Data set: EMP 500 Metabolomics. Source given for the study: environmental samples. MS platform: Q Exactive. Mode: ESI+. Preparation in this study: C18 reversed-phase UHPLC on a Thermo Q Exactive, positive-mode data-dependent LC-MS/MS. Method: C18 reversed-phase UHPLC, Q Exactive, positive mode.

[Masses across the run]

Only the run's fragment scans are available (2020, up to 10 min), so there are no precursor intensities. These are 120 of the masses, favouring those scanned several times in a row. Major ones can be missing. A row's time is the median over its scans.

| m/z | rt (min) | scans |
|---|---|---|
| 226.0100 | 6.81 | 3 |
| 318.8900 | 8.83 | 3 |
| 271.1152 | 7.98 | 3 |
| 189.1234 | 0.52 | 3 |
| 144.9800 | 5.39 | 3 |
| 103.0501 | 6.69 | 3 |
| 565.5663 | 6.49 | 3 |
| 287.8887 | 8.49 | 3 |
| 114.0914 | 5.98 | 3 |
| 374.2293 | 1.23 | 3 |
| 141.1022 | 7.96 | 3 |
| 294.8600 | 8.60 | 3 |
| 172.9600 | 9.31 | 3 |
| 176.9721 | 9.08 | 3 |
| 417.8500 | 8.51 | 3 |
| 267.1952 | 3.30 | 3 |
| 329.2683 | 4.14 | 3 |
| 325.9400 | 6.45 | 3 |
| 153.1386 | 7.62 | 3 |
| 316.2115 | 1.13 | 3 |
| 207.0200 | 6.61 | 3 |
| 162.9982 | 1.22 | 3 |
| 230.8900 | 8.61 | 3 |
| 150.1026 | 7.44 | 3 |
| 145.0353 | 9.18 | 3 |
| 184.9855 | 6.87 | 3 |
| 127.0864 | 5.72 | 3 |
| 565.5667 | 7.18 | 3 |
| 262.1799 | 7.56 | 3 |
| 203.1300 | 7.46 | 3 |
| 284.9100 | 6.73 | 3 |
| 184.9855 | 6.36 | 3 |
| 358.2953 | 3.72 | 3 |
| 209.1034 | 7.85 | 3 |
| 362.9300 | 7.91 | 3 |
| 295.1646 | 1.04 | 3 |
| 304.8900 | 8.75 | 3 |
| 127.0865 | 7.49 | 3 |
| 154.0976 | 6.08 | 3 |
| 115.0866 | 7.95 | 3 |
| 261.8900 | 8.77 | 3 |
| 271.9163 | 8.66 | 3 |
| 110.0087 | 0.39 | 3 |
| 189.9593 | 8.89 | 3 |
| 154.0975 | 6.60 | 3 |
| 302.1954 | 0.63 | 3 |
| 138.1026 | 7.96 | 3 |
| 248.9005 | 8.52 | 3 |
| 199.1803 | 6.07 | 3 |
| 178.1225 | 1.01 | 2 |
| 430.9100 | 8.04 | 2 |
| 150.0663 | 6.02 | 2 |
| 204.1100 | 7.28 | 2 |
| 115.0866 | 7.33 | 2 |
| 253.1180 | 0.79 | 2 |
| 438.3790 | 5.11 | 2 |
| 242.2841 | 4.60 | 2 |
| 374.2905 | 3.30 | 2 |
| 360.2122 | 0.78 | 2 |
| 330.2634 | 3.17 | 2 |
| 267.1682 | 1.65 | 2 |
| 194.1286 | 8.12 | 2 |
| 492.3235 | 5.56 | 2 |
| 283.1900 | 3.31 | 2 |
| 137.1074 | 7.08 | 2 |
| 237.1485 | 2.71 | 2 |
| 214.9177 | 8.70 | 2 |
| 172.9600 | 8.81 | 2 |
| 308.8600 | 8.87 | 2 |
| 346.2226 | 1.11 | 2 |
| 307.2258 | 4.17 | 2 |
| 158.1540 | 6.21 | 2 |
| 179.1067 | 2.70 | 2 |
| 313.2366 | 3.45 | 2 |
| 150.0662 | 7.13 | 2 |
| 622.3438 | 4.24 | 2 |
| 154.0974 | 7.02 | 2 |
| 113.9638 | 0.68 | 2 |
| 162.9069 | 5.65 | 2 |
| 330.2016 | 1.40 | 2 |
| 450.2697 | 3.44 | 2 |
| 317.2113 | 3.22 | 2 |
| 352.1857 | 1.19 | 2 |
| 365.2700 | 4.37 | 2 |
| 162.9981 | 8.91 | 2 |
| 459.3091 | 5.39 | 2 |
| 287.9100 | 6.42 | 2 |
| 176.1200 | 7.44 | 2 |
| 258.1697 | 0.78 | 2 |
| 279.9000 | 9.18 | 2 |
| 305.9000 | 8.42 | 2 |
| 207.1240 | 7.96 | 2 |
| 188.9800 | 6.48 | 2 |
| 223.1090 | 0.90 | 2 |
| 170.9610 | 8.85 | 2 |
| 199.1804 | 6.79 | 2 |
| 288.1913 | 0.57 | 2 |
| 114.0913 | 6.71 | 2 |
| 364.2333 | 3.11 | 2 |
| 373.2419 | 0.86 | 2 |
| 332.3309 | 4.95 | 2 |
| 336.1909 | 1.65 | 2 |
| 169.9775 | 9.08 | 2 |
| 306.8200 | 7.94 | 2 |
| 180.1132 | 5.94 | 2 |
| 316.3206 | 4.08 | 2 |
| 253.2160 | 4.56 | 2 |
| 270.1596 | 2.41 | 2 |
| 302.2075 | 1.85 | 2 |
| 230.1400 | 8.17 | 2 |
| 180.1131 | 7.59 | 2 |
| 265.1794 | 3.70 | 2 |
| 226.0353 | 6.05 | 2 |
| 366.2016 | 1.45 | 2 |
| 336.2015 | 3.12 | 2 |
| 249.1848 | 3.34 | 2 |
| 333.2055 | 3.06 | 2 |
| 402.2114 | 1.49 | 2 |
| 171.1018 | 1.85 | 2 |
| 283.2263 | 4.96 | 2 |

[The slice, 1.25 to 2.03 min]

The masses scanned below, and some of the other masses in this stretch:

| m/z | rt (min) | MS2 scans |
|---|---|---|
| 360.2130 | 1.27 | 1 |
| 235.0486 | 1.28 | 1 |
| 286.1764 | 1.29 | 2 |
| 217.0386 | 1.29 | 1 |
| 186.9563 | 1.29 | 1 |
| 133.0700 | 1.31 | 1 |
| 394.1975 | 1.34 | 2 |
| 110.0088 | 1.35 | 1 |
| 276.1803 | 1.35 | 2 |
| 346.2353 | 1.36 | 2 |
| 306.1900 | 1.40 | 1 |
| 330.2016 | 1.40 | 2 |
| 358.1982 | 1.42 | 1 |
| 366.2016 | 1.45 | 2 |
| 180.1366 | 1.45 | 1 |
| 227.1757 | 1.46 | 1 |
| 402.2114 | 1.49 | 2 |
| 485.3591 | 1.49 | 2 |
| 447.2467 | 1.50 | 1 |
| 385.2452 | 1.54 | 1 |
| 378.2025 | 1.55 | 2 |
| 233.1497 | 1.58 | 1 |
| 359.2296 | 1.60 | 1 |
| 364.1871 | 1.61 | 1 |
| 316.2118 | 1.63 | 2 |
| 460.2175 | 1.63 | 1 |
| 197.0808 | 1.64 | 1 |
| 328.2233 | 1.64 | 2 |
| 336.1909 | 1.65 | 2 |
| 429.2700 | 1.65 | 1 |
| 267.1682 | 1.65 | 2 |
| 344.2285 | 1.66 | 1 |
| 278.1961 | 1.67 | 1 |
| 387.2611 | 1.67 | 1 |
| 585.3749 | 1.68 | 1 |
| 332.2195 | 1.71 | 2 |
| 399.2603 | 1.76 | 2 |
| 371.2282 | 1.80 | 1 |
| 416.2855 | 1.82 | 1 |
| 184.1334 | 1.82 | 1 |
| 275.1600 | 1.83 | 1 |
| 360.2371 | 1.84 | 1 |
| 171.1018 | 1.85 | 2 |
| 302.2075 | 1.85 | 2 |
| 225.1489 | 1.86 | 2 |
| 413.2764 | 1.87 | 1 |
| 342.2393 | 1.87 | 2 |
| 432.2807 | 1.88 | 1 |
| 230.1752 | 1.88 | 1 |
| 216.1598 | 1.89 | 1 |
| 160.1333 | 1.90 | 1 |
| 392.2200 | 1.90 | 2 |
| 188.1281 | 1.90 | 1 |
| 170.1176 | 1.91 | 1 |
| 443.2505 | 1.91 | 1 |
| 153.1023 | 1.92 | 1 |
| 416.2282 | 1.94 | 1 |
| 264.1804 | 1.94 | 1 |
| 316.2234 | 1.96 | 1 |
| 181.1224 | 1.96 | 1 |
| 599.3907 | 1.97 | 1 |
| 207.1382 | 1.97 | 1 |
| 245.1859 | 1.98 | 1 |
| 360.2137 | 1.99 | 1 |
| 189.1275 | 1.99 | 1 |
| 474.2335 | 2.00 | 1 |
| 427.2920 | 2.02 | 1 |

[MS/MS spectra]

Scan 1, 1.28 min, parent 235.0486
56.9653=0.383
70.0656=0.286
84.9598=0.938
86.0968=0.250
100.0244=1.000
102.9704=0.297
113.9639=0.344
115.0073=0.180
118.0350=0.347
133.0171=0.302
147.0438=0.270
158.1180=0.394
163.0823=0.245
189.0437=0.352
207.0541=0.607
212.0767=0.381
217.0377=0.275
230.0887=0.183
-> Reads as calcium adduct ion (CaC7H15O6+). This scan alone may not settle the call. Estimated probability 0.74.

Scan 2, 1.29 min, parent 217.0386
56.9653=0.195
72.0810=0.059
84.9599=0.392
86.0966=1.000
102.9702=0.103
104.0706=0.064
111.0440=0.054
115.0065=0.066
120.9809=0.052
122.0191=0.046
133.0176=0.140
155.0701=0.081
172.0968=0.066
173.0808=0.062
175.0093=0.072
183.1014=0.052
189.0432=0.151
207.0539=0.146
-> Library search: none. Formula: undetermined. Mass differences fit CO to 189.0432.

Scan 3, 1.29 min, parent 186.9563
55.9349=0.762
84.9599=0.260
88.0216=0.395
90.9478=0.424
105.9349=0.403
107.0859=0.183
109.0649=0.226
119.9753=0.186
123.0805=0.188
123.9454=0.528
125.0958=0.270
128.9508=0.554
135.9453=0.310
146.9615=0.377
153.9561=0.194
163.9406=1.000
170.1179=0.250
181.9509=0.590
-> Reads as inorganic or metal-containing ion. Estimated probability 0.80.

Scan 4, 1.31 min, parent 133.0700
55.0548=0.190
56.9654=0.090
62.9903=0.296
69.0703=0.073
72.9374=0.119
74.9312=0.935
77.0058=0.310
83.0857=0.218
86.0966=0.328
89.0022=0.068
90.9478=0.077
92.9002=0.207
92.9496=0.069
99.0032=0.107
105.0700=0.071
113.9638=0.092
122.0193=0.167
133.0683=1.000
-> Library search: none. Formula: undetermined. Low-mass fragments fit 83.0857 C6H11+, 69.0703 C5H9+, 55.0548 C4H7+.

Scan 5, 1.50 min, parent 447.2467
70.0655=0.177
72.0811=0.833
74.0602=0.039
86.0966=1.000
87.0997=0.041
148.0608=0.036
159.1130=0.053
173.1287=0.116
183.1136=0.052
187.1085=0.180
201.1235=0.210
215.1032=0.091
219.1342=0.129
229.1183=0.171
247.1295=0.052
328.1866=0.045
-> Likely formula C19H34N4O8 ([M+H]+, ion C19H35N4O8+). This scan alone may not settle the call. Estimated probability 0.86.
Chance of each structure for C19H34N4O8 [M+H]+: 11% CCC(C)C(N)C(=O)NC(C(=O)NC(C(=O)NC(CC(=O)O)C(=O)O)C(C)C)C(C)O (in silico); 89% not listed
Fragment ions: 70.0655 C4H8N+; 72.0811 C4H10N+; 86.0966 C5H12N+; 159.1130 C7H15N2O2+; 173.1287 C8H17N2O2+; 183.1136 C9H15N2O2+; 187.1085 C8H15N2O3+; 201.1235 C9H17N2O3+; 215.1032 C9H15N2O4+; 219.1342 C9H19N2O4+; 229.1183 C10H17N2O4+; 247.1295 C10H19N2O5+; 328.1866 C15H26N3O5+

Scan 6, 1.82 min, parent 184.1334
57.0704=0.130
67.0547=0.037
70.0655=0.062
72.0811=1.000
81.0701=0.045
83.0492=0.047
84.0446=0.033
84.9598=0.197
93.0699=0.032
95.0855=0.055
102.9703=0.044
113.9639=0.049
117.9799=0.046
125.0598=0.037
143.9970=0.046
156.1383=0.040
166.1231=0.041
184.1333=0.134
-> The ion is C10H18NO2+. Estimated probability 0.99. Likely class: Carboxylic acids and derivatives.
Fragment ions: 57.0704 C4H9+; 70.0655 C4H8N+; 72.0811 C4H10N+; 81.0701 C6H9+; 83.0492 C5H7O+; 95.0855 C7H11+ (C3H7NO2 lost); 156.1383 C9H18NO+ (CO lost); 166.1231 C10H16NO+ (H2O lost); 184.1333 precursor

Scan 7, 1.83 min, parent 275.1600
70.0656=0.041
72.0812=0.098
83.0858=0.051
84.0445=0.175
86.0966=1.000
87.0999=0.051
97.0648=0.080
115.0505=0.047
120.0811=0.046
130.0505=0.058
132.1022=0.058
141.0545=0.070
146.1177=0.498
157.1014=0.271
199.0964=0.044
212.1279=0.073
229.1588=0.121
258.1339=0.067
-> Likely formula C12H22N2O5 ([M+H]+, ion C12H23N2O5+). Estimated probability 0.94.
Chance of each structure for C12H22N2O5 [M+H]+: 23% COC(=O)C(CC(C)C)NC(=O)CCC(N)C(=O)O (in silico); 77% not listed
Fragment ions: 70.0656 C4H8N+; 72.0812 C4H10N+; 83.0858 C6H11+; 84.0445 C4H6NO+; 86.0966 C5H12N+; 97.0648 C6H9O+; 115.0505 C4H7N2O2+; 120.0811 C8H10N+; 130.0505 C5H8NO3+; 132.1022 C6H14NO2+; 141.0545 C7H9O3+; 146.1177 C7H16NO2+; 199.0964 C10H15O4+ (C2H8N2O lost); 212.1279 C11H18NO3+ (CH5NO2 lost); 258.1339 C12H20NO5+ (NH3 lost)

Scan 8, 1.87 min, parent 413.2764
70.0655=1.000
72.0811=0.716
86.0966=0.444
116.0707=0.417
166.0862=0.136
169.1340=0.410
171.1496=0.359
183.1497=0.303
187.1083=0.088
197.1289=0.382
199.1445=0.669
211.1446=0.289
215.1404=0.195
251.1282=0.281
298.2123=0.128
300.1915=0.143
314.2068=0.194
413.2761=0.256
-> Likely formula C20H36N4O5 ([M+H]+, ion C20H37N4O5+). Estimated probability 0.98.
Chance of each structure for C20H36N4O5 [M+H]+: 6% CC(C)C(N)C(=O)NC(C(=O)NC(C(=O)N1CCCC1C(=O)O)C(C)C)C(C)C (in silico); 4% CCC(C)C(N)C(=O)NC(CC(C)C)C(=O)NC(C)C(=O)N1CCCC1C(=O)O; 90% not listed
Fragment ions: 70.0655 C4H8N+; 72.0811 C4H10N+; 86.0966 C5H12N+; 116.0707 C5H10NO2+; 166.0862 C9H12NO2+; 169.1340 C9H17N2O+; 171.1496 C9H19N2O+; 183.1497 C10H19N2O+; 187.1083 C8H15N2O3+; 197.1289 C10H17N2O2+; 199.1445 C10H19N2O2+; 211.1446 C11H19N2O2+; 215.1404 C10H19N2O3+; 251.1282 C14H19O4+; 298.2123 C15H28N3O3+; 300.1915 C14H26N3O4+; 314.2068 C15H28N3O4+ (C5H9NO lost); 413.2761 precursor

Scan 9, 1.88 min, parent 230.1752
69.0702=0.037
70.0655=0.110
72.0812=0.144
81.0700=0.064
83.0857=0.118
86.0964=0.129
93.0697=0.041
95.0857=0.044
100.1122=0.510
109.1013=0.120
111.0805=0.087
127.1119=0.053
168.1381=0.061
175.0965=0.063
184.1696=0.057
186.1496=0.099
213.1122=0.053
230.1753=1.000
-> The ion is C12H24NO3+. Estimated probability 0.99.
Fragment ions: 69.0702 C5H9+; 70.0655 C4H8N+; 72.0812 C4H10N+; 81.0700 C6H9+; 83.0857 C6H11+; 86.0964 C5H12N+; 93.0697 C7H9+; 95.0857 C7H11+; 100.1122 C6H14N+; 109.1013 C8H13+; 111.0805 C7H11O+; 127.1119 C8H15O+; 168.1381 C10H18NO+ (C2H6O2 lost); 184.1696 C11H22NO+ (CH2O2 lost); 186.1496 C10H20NO2+ (C2H4O lost); 230.1753 precursor

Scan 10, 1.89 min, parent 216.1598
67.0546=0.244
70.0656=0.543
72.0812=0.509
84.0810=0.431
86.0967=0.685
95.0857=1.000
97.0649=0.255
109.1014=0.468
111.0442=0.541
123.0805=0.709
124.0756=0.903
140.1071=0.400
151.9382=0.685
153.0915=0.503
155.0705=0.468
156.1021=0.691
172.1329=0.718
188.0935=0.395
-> The ion is C11H22NO3+. Estimated probability 1.00.
Fragment ions: 67.0546 C5H7+; 95.0857 C7H11+; 97.0649 C6H9O+; 109.1014 C8H13+; 111.0442 C6H7O2+; 123.0805 C8H11O+; 153.0915 C9H13O2+; 156.1021 C8H14NO2+ (C3H8O lost); 172.1329 C9H18NO2+ (C2H4O lost)

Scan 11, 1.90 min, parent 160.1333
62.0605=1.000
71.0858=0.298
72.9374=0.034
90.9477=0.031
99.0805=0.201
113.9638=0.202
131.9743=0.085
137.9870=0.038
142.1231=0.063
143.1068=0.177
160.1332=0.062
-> The ion is C8H18NO2+. Estimated probability 1.00.
Fragment ions: 62.0605 C2H8NO+ (C6H10O lost); 71.0858 C5H11+ (C3H7NO2 lost); 99.0805 C6H11O+ (C2H7NO lost); 142.1231 C8H16NO+ (H2O lost); 143.1068 C8H15O2+ (NH3 lost); 160.1332 precursor

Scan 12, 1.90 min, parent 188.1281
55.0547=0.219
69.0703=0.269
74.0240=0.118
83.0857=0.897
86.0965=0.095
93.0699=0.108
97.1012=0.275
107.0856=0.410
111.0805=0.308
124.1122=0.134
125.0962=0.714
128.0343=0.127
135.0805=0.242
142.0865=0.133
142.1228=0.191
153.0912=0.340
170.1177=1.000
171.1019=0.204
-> Likely formula C9H17NO3 ([M+H]+, ion C9H18NO3+). Estimated probability 0.94.
Chance of each structure for C9H17NO3 [M+H]+: 52% 9-amino-9-oxononanoic acid, NC(=O)CCCCCCCC(=O)O; 7% 8-amino-7-oxononanoic acid, CC(N)C(=O)CCCCCC(=O)O; 5% 8-amino-2-methyl-8-oxooctanoic acid, CC(CCCCCC(N)=O)C(=O)O; 36% not listed
Fragment ions: 55.0547 C4H7+; 69.0703 C5H9+; 74.0240 C2H4NO2+; 83.0857 C6H11+; 86.0965 C5H12N+; 93.0699 C7H9+; 97.1012 C7H13+ (C2H5NO3 lost); 107.0856 C8H11+; 111.0805 C7H11O+ (C2H7NO2 lost); 124.1122 C8H14N+ (CH2O2 + H2O lost); 125.0962 C8H13O+ (CH5NO2 lost); 135.0805 C9H11O+ (2 H2O + NH3 lost); 142.0865 C7H12NO2+ (C2H6O lost); 142.1228 C8H16NO+ (CH2O2 lost); 153.0912 C9H13O2+ (H2O + NH3 lost); 170.1177 C9H16NO2+ (H2O lost); 171.1019 C9H15O3+ (NH3 lost)

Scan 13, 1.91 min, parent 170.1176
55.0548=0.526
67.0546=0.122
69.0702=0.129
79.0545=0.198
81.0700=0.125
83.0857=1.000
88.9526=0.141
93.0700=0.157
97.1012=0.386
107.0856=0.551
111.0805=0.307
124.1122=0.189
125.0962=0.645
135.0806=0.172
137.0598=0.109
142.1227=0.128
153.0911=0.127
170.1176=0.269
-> Elutes with scan 12, and the two masses fit one molecule, C9H17NO3, as [M+H]+ there and [M+H-H2O]+ here. The ion is then C9H16NO2+.
Fragment ions: 55.0548 C4H7+; 67.0546 C5H7+; 69.0702 C5H9+; 79.0545 C6H7+ (C3H9NO2 lost); 81.0700 C6H9+ (C3H7NO2 lost); 83.0857 C6H11+ (C3H5NO2 lost); 93.0700 C7H9+ (C2H7NO2 lost); 97.1012 C7H13+ (C2H3NO2 lost); 107.0856 C8H11+ (CH5NO2 lost); 111.0805 C7H11O+ (C2H5NO lost); 124.1122 C8H14N+ (CH2O2 lost); 125.0962 C8H13O+ (CH3NO lost); 135.0806 C9H11O+ (H2O + NH3 lost); 142.1227 C8H16NO+ (CO lost); 153.0911 C9H13O2+ (NH3 lost); 170.1176 precursor

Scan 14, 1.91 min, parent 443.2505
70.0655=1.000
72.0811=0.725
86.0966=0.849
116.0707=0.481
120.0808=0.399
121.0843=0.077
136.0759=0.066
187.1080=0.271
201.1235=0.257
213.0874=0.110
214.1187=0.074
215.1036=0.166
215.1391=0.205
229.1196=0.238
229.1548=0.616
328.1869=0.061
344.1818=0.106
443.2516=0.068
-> Likely formula C20H34N4O7 ([M+H]+, ion C20H35N4O7+). Estimated probability 0.99.
Fragment ions: 70.0655 C4H8N+; 72.0811 C4H10N+; 86.0966 C5H12N+; 116.0707 C5H10NO2+; 120.0808 C8H10N+; 136.0759 C8H10NO+; 187.1080 C8H15N2O3+; 201.1235 C9H17N2O3+; 213.0874 C9H13N2O4+; 214.1187 C9H16N3O3+; 215.1036 C9H15N2O4+; 215.1391 C10H19N2O3+; 229.1196 C10H17N2O4+; 229.1548 C11H21N2O3+; 328.1869 C15H26N3O5+; 344.1818 C15H26N3O6+ (C5H9NO lost); 443.2516 precursor

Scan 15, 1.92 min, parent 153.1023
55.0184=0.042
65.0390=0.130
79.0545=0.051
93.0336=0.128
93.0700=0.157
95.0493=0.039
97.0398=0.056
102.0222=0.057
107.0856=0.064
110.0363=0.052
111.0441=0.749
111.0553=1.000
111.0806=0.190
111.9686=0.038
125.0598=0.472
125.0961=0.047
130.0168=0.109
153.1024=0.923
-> The ion is C8H13N2O+. Estimated probability 0.99.
Fragment ions: 55.0184 C3H3O+ (C5H10N2 lost); 65.0390 C5H5+ (C3H8N2O lost); 79.0545 C6H7+ (C2H6N2O lost); 93.0336 C6H5O+ (C2H8N2 lost); 93.0700 C7H9+ (CH4N2O lost); 97.0398 C4H5N2O+ (C4H8 lost); 111.0553 C5H7N2O+ (C3H6 lost); 111.0806 C7H11O+ (CH2N2 lost); 153.1024 precursor

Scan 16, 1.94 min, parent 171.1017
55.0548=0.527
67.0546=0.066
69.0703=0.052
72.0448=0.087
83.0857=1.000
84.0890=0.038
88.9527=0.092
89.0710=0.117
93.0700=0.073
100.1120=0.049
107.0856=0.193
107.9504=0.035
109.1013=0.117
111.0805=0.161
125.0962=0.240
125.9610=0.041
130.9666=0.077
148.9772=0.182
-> Elutes with scan 12, and the two masses fit one molecule, C9H17NO3, as [M+H]+ there and [M+H-NH3]+ here. So this ion is probably C9H15O3+.
Fragment ions: 55.0548 C4H7+; 67.0546 C5H7+; 69.0703 C5H9+; 83.0857 C6H11+ (C3H4O3 lost); 93.0700 C7H9+ (C2H6O3 lost); 107.0856 C8H11+ (CH2O2 + H2O lost); 109.1013 C8H13+ (CH2O3 lost); 111.0805 C7H11O+ (C2H4O2 lost); 125.0962 C8H13O+ (CH2O2 lost)

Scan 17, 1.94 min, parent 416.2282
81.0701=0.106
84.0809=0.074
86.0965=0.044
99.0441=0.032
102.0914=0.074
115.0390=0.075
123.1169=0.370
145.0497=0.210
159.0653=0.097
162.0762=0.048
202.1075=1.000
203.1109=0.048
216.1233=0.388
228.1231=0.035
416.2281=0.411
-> Likely formula C20H33NO8 ([M+H]+, ion C20H34NO8+). Estimated probability 0.94.
Chance of each structure for C20H33NO8 [M+H]+: 21% COC(=O)CCC(=O)OC1CC(C)(C)N(CCOC(=O)CCC(=O)O)C(C)(C)C1 (in silico); 79% not listed
Fragment ions: 81.0701 C6H9+; 84.0809 C5H10N+; 86.0965 C5H12N+; 102.0914 C5H12NO+; 115.0390 C5H7O3+; 123.1169 C9H15+; 145.0497 C6H9O4+; 159.0653 C7H11O4+; 162.0762 C6H12NO4+; 202.1075 C9H16NO4+; 216.1233 C10H18NO4+; 416.2281 precursor

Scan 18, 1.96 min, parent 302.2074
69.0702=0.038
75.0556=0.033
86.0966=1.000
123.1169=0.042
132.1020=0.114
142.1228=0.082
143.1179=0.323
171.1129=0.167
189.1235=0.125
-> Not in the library, but it fragments like Leucylvaline (CC(C)CC(N)C(=O)NC(C(=O)O)C(C)C) offset by +71.0371 = +C3H5NO. Likely C14H27N3O4, observed as [M+H]+. The link is tentative.
Fragment ions: 69.0702 C5H9+; 86.0966 C5H12N+; 132.1020 C6H14NO2+; 143.1179 C7H15N2O+; 189.1235 C8H17N2O3+

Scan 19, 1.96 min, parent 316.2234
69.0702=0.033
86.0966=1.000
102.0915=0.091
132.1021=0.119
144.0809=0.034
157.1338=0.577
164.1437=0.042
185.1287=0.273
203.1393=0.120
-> Likely formula C15H29N3O4 ([M+H]+, ion C15H30N3O4+). Estimated probability 0.99.
Chance of each structure for C15H29N3O4 [M+H]+: 13% Leu-Ala-Leu, CC(C)CC(N)C(=O)NC(C)C(=O)NC(CC(C)C)C(=O)O; 87% not listed
Fragment ions: 86.0966 C5H12N+; 102.0915 C5H12NO+; 132.1021 C6H14NO2+; 157.1338 C8H17N2O+; 164.1437 C11H18N+; 185.1287 C9H17N2O2+; 203.1393 C9H19N2O3+

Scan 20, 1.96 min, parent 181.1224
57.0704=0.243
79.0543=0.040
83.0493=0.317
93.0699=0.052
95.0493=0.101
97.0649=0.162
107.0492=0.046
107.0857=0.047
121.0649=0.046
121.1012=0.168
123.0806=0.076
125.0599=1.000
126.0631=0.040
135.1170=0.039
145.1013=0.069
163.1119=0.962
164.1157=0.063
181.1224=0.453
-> The ion is C11H17O2+. Possibly formed in the source. Estimated probability 1.00.
Fragment ions: 57.0704 C4H9+; 79.0543 C6H7+; 83.0493 C5H7O+ (C6H10O lost); 93.0699 C7H9+ (C4H8O2 lost); 95.0493 C6H7O+ (C5H10O lost); 97.0649 C6H9O+ (C5H8O lost); 107.0492 C7H7O+ (C4H10O lost); 107.0857 C8H11+ (C3H6O2 lost); 121.0649 C8H9O+ (C3H8O lost); 121.1012 C9H13+ (C2H4O2 lost); 123.0806 C8H11O+ (C3H6O lost); 125.0599 C7H9O2+ (C4H8 lost); 145.1013 C11H13+ (2 H2O lost); 163.1119 C11H15O+ (H2O lost); 181.1224 precursor

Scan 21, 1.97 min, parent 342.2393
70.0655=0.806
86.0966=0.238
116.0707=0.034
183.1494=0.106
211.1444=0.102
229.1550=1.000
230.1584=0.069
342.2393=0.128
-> Neutral formula C17H31N3O4 ([M+H]+); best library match diprotin A, SMILES CCC(C)C(N)C(=O)N1CCCC1C(=O)NC(C(=O)O)C(C)CC. Regioisomers cannot be ruled out by MS2.
Fragment ions: 70.0655 C4H8N+; 86.0966 C5H12N+; 116.0707 C5H10NO2+; 183.1494 C10H19N2O+; 211.1444 C11H19N2O2+; 229.1550 C11H21N2O3+; 342.2393 precursor

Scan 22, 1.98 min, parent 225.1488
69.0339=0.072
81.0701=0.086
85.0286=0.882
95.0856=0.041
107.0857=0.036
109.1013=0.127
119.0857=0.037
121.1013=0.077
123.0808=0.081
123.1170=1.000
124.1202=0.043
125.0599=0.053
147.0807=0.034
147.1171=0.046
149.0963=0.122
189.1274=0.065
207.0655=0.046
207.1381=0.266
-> The ion is C13H21O3+. Estimated probability 1.00.
Fragment ions: 69.0339 C4H5O+; 81.0701 C6H9+; 85.0286 C4H5O2+; 95.0856 C7H11+; 109.1013 C8H13+; 121.1013 C9H13+; 123.0808 C8H11O+; 123.1170 C9H15+; 125.0599 C7H9O2+; 147.1171 C11H15+ (C2H6O3 lost); 149.0963 C10H13O+ (C3H8O2 lost); 189.1274 C13H17O+ (2 H2O lost); 207.1381 C13H19O2+ (H2O lost)

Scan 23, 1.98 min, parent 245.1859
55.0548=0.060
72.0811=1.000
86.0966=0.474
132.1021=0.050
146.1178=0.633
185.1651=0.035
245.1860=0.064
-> Likely formula C12H24N2O3 ([M+H]+, ion C12H25N2O3+). Estimated probability 1.00. Likely class: Carboxylic acids and derivatives.
Fragment ions: 55.0548 C4H7+; 72.0811 C4H10N+; 86.0966 C5H12N+; 132.1021 C6H14NO2+; 146.1178 C7H16NO2+ (C5H9NO lost); 245.1860 precursor

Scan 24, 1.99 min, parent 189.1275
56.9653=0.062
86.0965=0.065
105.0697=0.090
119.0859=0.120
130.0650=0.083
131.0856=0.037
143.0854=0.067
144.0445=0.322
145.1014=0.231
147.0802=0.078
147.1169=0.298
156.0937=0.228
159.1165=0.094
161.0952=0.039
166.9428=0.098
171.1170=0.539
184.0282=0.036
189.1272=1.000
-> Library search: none. Formula: undetermined. Mass differences fit H2O to 171.1170, CH2O to 159.1165, C2H2O to 147.1169, C3H6 to 147.0802. Low-mass fragments fit 171.1170 C13H15+, 159.1165 C12H15+, 147.1169 C11H15+, 145.1014 C11H13+, 143.0854 C11H11+, 131.0856 C10H11+, 130.0650 C9H8N+, 119.0859 C9H11+, 105.0697 C8H9+. Commonly read as 130.0650 (indole methylene), though other structures fit.

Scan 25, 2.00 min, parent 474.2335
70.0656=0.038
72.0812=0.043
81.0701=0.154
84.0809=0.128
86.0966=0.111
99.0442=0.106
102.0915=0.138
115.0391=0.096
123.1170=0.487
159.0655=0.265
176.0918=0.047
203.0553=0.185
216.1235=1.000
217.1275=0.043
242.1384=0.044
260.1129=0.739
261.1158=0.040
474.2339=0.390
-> Best ion formula, uncertain: C22H36NO10+. Estimated probability 0.70.
Fragment ions: 72.0812 C4H10N+; 81.0701 C6H9+; 84.0809 C5H10N+; 86.0966 C5H12N+; 99.0442 C5H7O2+; 102.0915 C5H12NO+; 115.0391 C5H7O3+; 123.1170 C9H15+; 159.0655 C7H11O4+; 176.0918 C7H14NO4+; 203.0553 C8H11O6+; 216.1235 C10H18NO4+; 242.1384 C12H20NO4+; 260.1129 C11H18NO6+; 474.2339 precursor

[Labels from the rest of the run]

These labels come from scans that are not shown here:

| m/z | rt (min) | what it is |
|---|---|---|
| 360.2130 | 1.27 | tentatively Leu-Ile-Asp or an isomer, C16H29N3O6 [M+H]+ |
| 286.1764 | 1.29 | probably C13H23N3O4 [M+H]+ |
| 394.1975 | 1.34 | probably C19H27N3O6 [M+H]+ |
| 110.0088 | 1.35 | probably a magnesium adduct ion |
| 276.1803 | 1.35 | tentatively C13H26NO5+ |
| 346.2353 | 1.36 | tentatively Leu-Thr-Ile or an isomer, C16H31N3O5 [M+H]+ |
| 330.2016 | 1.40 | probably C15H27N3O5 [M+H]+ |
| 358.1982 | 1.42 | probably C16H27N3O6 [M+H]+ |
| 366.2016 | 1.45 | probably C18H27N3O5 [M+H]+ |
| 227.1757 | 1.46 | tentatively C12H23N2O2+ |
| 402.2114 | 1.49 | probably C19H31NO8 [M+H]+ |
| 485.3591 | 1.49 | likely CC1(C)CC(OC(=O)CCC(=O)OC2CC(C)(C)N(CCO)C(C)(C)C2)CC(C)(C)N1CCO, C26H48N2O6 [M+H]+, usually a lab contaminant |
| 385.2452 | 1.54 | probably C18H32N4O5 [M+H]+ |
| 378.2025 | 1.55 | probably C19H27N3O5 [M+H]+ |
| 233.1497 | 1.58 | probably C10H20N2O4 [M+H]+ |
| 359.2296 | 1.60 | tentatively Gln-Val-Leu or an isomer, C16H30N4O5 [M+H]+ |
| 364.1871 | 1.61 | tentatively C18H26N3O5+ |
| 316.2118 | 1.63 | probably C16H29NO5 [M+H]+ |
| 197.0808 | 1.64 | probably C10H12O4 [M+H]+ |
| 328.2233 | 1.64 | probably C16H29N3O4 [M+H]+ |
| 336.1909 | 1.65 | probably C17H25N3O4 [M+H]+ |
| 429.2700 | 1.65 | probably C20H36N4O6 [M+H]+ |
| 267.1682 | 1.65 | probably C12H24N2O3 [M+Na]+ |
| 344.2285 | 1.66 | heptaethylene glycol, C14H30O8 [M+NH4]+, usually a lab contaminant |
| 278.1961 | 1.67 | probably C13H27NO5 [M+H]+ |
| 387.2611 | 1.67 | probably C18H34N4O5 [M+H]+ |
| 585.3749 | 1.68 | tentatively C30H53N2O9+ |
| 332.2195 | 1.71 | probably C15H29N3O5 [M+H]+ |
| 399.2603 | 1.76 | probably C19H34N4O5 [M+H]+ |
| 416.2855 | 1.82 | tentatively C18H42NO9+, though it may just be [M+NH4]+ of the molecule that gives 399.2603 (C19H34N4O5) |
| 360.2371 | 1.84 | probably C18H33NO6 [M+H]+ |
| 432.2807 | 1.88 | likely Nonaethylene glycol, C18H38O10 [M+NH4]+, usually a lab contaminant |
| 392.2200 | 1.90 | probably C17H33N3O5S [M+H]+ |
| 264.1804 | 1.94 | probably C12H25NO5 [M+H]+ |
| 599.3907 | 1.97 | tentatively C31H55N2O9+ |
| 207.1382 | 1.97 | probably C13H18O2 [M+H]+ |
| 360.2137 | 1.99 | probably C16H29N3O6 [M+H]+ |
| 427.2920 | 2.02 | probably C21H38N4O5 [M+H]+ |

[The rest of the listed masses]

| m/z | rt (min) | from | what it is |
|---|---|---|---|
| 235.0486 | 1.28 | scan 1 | probably a calcium adduct ion |
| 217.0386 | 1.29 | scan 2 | unlabelled |
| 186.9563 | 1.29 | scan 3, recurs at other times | probably an inorganic or metal-containing ion (perhaps background, or a peak's tail) |
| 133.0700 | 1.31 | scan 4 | unlabelled |
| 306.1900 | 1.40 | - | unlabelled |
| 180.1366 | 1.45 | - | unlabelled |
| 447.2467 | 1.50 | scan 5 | probably C19H34N4O8 [M+H]+ |
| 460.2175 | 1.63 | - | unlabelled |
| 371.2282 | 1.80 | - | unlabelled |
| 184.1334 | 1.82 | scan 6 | C10H18NO2+ |
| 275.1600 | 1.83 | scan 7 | probably C12H22N2O5 [M+H]+ |
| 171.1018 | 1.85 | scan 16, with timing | probably [M+H-NH3]+ of the molecule that gives 188.1281 (C9H17NO3) |
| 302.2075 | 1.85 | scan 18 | probably C14H27N3O4 [M+H]+ |
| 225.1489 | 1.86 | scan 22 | C13H21O3+ |
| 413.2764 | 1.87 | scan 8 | probably C20H36N4O5 [M+H]+ |
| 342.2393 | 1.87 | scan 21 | putatively diprotin A or an isomer, C17H31N3O4 [M+H]+ |
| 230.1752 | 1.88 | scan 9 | C12H24NO3+ |
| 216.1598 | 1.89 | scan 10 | C11H22NO3+ |
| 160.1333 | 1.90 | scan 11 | C8H18NO2+ |
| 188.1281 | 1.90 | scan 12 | probably C9H17NO3 [M+H]+ |
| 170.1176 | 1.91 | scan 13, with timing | probably [M+H-H2O]+ of the molecule that gives 188.1281 (C9H17NO3) |
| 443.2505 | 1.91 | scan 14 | probably C20H34N4O7 [M+H]+ |
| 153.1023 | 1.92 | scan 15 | C8H13N2O+ |
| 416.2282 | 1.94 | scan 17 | probably C20H33NO8 [M+H]+ |
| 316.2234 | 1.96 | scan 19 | probably C15H29N3O4 [M+H]+ |
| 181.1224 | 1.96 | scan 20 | C11H17O2+ |
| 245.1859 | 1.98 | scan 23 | probably C12H24N2O3 [M+H]+ |
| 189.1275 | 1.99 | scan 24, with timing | probably [M+H-H2O]+ of the molecule that gives 207.1382 (C13H18O2) |
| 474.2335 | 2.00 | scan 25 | tentatively C22H36NO10+ |

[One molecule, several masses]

- At 1.90 min, 3 masses probably come from one molecule, C9H17NO3: 188.1281 [M+H]+, 170.1176 [M+H-H2O]+ and 171.1018 [M+H-NH3]+.
- At 1.97 min, 2 masses probably come from one molecule, C13H18O2: 207.1382 [M+H]+ and 189.1275 [M+H-H2O]+.